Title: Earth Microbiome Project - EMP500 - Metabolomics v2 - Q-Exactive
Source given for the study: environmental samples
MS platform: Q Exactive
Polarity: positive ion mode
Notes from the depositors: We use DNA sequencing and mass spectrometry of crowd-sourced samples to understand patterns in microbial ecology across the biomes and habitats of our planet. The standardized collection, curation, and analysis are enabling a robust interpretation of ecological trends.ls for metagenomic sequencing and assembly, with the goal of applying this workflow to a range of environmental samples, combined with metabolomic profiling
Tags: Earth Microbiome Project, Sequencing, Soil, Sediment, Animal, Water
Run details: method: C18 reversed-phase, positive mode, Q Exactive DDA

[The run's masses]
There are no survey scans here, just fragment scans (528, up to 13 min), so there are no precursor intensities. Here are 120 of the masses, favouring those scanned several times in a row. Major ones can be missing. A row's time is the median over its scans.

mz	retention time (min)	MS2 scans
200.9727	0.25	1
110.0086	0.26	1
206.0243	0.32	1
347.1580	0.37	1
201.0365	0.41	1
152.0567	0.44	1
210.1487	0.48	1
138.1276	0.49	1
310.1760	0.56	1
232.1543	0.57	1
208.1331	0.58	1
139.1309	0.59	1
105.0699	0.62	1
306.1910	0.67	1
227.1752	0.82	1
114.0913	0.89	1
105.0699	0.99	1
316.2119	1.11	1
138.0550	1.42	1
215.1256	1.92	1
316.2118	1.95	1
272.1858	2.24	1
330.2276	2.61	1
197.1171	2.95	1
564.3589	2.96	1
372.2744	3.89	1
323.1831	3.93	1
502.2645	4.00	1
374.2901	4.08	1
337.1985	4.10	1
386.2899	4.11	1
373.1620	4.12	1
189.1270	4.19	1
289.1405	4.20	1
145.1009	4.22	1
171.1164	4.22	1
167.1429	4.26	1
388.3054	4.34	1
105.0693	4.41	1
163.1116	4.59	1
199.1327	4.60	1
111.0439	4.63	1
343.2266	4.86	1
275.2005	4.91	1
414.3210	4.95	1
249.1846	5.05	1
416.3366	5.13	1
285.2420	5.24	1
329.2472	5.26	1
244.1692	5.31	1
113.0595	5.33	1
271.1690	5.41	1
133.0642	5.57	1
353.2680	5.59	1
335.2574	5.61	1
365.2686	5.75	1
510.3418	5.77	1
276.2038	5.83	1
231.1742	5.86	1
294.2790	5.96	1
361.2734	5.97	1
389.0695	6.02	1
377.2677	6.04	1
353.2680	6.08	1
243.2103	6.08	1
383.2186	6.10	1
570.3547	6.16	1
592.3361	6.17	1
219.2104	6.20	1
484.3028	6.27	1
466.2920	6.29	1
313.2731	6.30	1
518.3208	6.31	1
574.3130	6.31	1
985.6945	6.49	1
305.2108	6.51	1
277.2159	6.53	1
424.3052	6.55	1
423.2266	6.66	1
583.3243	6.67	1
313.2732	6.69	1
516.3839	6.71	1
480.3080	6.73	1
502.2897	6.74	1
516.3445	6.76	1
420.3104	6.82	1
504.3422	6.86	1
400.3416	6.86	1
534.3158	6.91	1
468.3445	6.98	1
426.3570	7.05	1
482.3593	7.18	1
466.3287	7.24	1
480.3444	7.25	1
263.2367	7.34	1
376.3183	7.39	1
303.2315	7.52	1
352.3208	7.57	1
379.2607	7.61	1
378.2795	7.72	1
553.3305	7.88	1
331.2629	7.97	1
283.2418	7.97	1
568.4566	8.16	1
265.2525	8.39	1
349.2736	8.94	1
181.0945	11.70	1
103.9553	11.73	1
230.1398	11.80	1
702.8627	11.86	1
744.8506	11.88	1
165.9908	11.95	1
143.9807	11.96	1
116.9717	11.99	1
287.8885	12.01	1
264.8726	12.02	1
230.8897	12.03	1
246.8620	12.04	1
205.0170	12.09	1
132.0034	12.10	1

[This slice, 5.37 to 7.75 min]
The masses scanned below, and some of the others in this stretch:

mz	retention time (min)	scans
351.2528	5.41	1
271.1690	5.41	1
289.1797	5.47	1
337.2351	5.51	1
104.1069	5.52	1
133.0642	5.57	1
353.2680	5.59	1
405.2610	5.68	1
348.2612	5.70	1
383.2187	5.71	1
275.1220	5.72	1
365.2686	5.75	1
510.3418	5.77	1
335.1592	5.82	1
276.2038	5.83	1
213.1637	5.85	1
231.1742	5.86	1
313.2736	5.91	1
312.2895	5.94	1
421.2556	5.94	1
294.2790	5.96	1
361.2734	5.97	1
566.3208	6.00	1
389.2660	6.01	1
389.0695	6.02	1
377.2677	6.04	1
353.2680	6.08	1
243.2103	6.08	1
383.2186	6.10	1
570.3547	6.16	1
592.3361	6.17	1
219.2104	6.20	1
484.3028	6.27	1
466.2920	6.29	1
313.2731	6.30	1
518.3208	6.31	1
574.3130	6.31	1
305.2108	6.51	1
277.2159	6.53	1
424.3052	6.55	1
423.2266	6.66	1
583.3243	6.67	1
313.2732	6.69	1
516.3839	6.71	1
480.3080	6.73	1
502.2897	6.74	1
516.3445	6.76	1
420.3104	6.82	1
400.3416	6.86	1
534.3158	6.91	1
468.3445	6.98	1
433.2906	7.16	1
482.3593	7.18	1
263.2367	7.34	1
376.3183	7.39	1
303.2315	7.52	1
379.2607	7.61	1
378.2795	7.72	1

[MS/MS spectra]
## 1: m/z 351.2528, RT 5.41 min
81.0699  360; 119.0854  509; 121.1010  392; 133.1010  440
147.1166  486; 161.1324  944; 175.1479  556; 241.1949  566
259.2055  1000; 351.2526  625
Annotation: Likely the lipid MG 18:4 (C21H34O4, [M+H]+). (p = 0.72).
Fragment ions: 81.0699: C6H9+; 119.0854: C9H11+; 121.1010: C9H13+; 133.1010: C10H13+; 147.1166: C11H15+; 161.1324: C12H17+; 175.1479: C13H19+; 241.1949: C18H25+; 259.2055: C18H27O+ (loss of C3H8O3); 351.2526: precursor

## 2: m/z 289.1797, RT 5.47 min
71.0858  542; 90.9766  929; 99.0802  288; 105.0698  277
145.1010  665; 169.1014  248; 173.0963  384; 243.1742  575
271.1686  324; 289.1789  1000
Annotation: Ion formula C18H25O3+; adduct and structure open. (p = 0.99).
Fragment ions: 71.0858: C5H11+; 99.0802: C6H11O+; 105.0698: C8H9+; 145.1010: C11H13+; 169.1014: C13H13+; 173.0963: C12H13O+; 243.1742: C17H23O+ (loss of CH2O2); 271.1686: C18H23O2+ (loss of H2O); 289.1789: precursor

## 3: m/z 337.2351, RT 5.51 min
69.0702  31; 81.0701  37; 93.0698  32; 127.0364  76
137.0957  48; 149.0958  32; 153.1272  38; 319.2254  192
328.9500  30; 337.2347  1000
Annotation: Ion formula probably C18H34NaO4+. A better scan would help confirm this.

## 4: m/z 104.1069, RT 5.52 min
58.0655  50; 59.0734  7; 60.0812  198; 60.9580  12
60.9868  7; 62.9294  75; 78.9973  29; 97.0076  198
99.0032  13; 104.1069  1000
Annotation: Best structure, with high confidence: Choline, C[N+](C)(C)CCO (C5H14NO, [M]+).

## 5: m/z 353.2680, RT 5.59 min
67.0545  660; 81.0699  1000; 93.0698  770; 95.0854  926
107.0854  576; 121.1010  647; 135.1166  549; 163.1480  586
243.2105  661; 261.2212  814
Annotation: Tentatively the lipid MG 18:3 (C21H36O4, [M+H]+). (p = 0.57).
Fragment ions: 67.0545: C5H7+; 81.0699: C6H9+; 93.0698: C7H9+; 95.0854: C7H11+; 107.0854: C8H11+; 121.1010: C9H13+; 135.1166: C10H15+; 163.1480: C12H19+; 243.2105: C18H27+; 261.2212: C18H29O+ (loss of C3H8O3)

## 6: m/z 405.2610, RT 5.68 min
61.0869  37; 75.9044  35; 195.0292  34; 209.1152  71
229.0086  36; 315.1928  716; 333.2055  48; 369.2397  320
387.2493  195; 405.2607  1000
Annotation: Ion formula probably C22H38NaO5+. A better scan would help confirm this. (p = 0.71).
Fragment ions: 209.1152: C10H18NaO3+; 315.1928: C18H28NaO3+ (loss of C4H10O2); 387.2493: C22H36NaO4+ (loss of H2O); 405.2607: precursor

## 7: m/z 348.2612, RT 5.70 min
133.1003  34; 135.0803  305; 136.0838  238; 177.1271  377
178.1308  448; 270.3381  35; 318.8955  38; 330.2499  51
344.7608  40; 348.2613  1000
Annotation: Ion formula C22H35O3+; adduct and structure open. The selected precursor is its M+1 isotope peak.

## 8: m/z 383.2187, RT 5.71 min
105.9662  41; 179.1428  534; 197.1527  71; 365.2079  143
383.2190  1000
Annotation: Ion formula probably C22H32NaO4+. (p = 0.64).
Fragment ions: 179.1428: C12H19O+; 197.1527: C12H21O2+; 365.2079: C22H30NaO3+ (loss of H2O); 383.2190: precursor

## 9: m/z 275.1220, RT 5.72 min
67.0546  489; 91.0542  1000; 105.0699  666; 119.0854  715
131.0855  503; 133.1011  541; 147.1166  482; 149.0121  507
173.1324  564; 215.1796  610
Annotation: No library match. Formula: undetermined. Fragments with one fitting formula: 173.1324 C13H17+, 147.1166 C11H15+, 133.1011 C10H13+, 131.0855 C10H11+, 119.0854 C9H11+, 105.0699 C8H9+, 91.0542 C7H7+, 67.0546 C5H7+. Commonly read as 91.0542 (benzyl or tropylium), though other structures fit.

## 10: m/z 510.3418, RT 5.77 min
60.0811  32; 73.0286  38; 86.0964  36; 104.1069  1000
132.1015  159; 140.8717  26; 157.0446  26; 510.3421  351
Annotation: Likely LDGCC 18:4, CCC=CCC=CCC=CCC=CCCCCC(=O)OCC(O)COC(OCC[N+](C)(C)C)C(=O)[O-] or a close isomer (C28H47NO7, [M+H]+). (p = 0.77).
Fragment ions: 104.1069: C5H14NO+; 132.1015: C6H14NO2+; 510.3421: precursor

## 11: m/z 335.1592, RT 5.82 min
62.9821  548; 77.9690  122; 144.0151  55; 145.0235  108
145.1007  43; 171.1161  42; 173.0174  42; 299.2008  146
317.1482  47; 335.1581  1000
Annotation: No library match. Formula: undetermined. Fragments with one fitting formula: 171.1161 C13H15+, 145.1007 C11H13+.

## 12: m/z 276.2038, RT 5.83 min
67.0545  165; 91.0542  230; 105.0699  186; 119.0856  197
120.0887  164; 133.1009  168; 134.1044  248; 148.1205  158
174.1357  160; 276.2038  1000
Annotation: Ion formula C18H27O2+; adduct and structure open. The selected precursor is its M+1 isotope peak.

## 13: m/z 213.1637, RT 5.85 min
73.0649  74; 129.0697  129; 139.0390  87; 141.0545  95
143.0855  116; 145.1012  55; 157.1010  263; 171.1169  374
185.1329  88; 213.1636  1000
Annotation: Ion formula probably C16H21+. A better scan would help confirm this. (p = 0.85).
Fragment ions: 129.0697: C10H9+ (loss of C6H12); 143.0855: C11H11+ (loss of C5H10); 145.1012: C11H13+ (loss of C5H8); 157.1010: C12H13+ (loss of C4H8); 171.1169: C13H15+ (loss of C3H6); 185.1329: C14H17+ (loss of C2H4); 213.1636: precursor

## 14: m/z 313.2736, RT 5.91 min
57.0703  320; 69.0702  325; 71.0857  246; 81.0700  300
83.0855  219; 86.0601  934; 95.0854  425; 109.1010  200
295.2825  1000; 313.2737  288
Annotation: Ion formula C19H37O3+; adduct and structure open.

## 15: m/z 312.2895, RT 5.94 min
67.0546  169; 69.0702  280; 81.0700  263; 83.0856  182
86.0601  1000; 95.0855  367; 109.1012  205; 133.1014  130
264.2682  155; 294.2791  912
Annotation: Tentatively the lipid SPB 19:2;O2 (C19H37NO2, [M+H]+). (p = 0.88).
Fragment ions: 67.0546: C5H7+; 69.0702: C5H9+; 81.0700: C6H9+; 83.0856: C6H11+; 86.0601: C4H8NO+; 95.0855: C7H11+; 109.1012: C8H13+; 133.1014: C10H13+; 264.2682: C18H34N+ (loss of CH4O2); 294.2791: C19H36NO+ (loss of H2O)

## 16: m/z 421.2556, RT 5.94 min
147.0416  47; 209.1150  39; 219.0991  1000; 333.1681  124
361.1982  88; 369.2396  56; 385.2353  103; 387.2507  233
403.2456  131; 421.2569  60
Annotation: Tentatively the lipid FA 21:3;O4 methyl ester (C22H38O6, [M+Na]+). (p = 0.61).
Fragment ions: 147.0416: C7H8NaO2+; 219.0991: C11H16NaO3+; 333.1681: C17H26NaO5+ (loss of C5H12O); 361.1982: C19H30NaO5+ (loss of C3H8O); 403.2456: C22H36NaO5+ (loss of H2O); 421.2569: precursor

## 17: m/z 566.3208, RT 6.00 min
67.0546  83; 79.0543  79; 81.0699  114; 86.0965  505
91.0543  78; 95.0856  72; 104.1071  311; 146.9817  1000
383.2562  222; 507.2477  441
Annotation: Ion C28H50NNaO7P+, likely [M+Na]+ of C28H50NO7P; structure open. (p = 0.97). Class: Glycerophospholipids.
Fragment ions: 67.0546: C5H7+; 79.0543: C6H7+; 81.0699: C6H9+; 86.0965: C5H12N+; 91.0543: C7H7+; 95.0856: C7H11+; 104.1071: C5H14NO+; 146.9817: C2H5NaO4P+; 507.2477: C25H41NaO7P+ (loss of C3H9N)

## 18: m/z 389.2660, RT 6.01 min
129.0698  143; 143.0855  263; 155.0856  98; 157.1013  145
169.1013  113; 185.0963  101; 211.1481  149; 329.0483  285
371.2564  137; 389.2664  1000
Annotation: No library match. Formula: undetermined. Precursor loses H2O to 371.2564. Fragments with one fitting formula: 169.1013 C13H13+, 157.1013 C12H13+, 155.0856 C12H11+, 143.0855 C11H11+, 129.0698 C10H9+.

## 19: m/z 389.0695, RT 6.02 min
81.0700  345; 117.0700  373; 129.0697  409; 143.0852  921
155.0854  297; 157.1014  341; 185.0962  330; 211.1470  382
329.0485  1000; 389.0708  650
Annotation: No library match. Candidate ion formulas, none certain: C19H19O5P2+ 0.76; C19H17O7S+ 0.17. Under C19H19O5P2+: assigned ions: 329.0485 C17H15O3P2+, 211.1470 C16H19+, 185.0962 C13H13O+, 157.1014 C12H13+, 155.0854 C12H11+, 143.0852 C11H11+, 129.0697 C10H9+, 117.0700 C9H9+, 81.0700 C6H9+. Precursor loses C2H4O2 to 329.0485.

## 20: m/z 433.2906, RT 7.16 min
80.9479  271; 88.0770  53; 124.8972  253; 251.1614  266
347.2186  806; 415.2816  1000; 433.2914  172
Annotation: Ion C24H42NaO5+, likely [M+Na]+ of C24H42O5; structure open. (p = 0.81).
Fragment ions: 251.1614: C13H24NaO3+; 347.2186: C19H32NaO4+ (loss of C5H10O); 415.2816: C24H40NaO4+ (loss of H2O); 433.2914: precursor

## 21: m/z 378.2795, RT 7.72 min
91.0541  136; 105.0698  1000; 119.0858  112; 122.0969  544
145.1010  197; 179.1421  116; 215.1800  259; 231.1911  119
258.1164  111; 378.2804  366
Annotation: Ion formula probably C26H36NO+. A better scan would help confirm this. (p = 0.66).
Structure candidates for C26H35NO [M+H]+, most likely first: 0.09 CC1C=C(c2ccccc2)C2(C)CCC3C(CCC4N(C)C(=O)CCC34C)C12; 0.07 CC1CC2N(C)C(=O)CCC2(C)C2CCC3(C)C(c4ccccc4)=CCC3C12; 0.06 CN1C(=O)CCC2(C)C3CCC4(C)C(=Cc5ccccc5)CCC4C3CCC12; 0.03 Cc1cc(C)cc(CN2CCCC3(CC(c4cc(C)cc(C)c4C)CO3)C2)c1; 0.75 none of these
Fragment ions: 91.0541: C7H7+; 105.0698: C8H9+; 119.0858: C9H11+; 122.0969: C8H12N+; 145.1010: C11H13+; 179.1421: C12H19O+; 215.1800: C16H23+; 378.2804: precursor

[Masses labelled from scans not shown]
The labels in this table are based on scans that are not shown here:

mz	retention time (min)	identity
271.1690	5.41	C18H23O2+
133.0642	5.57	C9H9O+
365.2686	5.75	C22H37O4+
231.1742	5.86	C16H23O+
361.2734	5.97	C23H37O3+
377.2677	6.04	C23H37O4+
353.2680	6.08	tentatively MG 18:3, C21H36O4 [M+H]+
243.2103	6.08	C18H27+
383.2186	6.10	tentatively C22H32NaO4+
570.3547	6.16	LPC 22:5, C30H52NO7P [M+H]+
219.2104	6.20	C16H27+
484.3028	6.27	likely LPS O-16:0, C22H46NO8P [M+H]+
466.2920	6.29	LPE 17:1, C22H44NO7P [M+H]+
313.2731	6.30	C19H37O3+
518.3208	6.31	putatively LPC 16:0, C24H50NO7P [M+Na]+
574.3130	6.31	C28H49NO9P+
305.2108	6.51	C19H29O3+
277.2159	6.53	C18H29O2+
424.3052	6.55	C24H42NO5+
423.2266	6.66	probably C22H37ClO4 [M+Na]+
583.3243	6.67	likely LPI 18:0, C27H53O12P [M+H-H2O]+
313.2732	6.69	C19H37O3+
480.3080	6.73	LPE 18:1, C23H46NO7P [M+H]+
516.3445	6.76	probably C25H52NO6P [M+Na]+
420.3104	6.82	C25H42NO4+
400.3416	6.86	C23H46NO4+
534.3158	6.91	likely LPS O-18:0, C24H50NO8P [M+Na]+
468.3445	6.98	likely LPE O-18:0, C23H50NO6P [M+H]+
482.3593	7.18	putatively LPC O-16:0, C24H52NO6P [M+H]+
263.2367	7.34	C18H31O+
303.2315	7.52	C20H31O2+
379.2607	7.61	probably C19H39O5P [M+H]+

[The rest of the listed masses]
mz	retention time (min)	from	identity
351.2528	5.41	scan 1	likely MG 18:4, C21H34O4 [M+H]+
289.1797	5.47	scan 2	C18H25O3+
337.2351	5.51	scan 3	tentatively C18H34NaO4+
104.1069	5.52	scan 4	likely Choline, C5H14NO [M]+
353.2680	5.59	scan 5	tentatively MG 18:3, C21H36O4 [M+H]+
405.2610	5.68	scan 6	tentatively C22H38NaO5+
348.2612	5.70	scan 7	perhaps an isotope peak of C22H35O3+
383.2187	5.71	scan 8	tentatively C22H32NaO4+
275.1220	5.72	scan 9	no label
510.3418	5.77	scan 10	likely LDGCC 18:4 or an isomer, C28H47NO7 [M+H]+
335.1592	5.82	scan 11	no label
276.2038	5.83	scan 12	perhaps an isotope peak of C18H27O2+
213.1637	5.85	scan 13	tentatively C16H21+
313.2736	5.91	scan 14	probably C19H37O3+
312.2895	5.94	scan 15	tentatively SPB 19:2;O2, C19H37NO2 [M+H]+
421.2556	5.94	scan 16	tentatively FA 21:3;O4 methyl ester, C22H38O6 [M+Na]+
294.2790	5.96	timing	probably [M+H-H2O]+ of the molecule that gives 312.2895 (tentatively SPB 19:2;O2)
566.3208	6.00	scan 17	probably C28H50NO7P [M+Na]+
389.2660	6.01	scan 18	no label
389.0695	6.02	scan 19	no label
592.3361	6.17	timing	probably [M+Na]+ of the molecule that gives 570.3547 (LPC 22:5)
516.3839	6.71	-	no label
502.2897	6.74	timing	probably [M+Na]+ of the molecule that gives 480.3080 (LPE 18:1)
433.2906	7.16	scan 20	probably C24H42O5 [M+Na]+
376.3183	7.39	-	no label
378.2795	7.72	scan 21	tentatively C26H36NO+

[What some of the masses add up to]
- At 5.94 min, 2 masses probably come from one molecule, tentatively SPB 19:2;O2 (C19H37NO2): 312.2895 [M+H]+ and 294.2790 [M+H-H2O]+.
- At 6.16 min, 2 masses probably come from one molecule, LPC 22:5 (C30H52NO7P): 570.3547 [M+H]+ and 592.3361 [M+Na]+.
- At 6.73 min, 2 masses probably come from one molecule, LPE 18:1 (C23H46NO7P): 480.3080 [M+H]+ and 502.2897 [M+Na]+.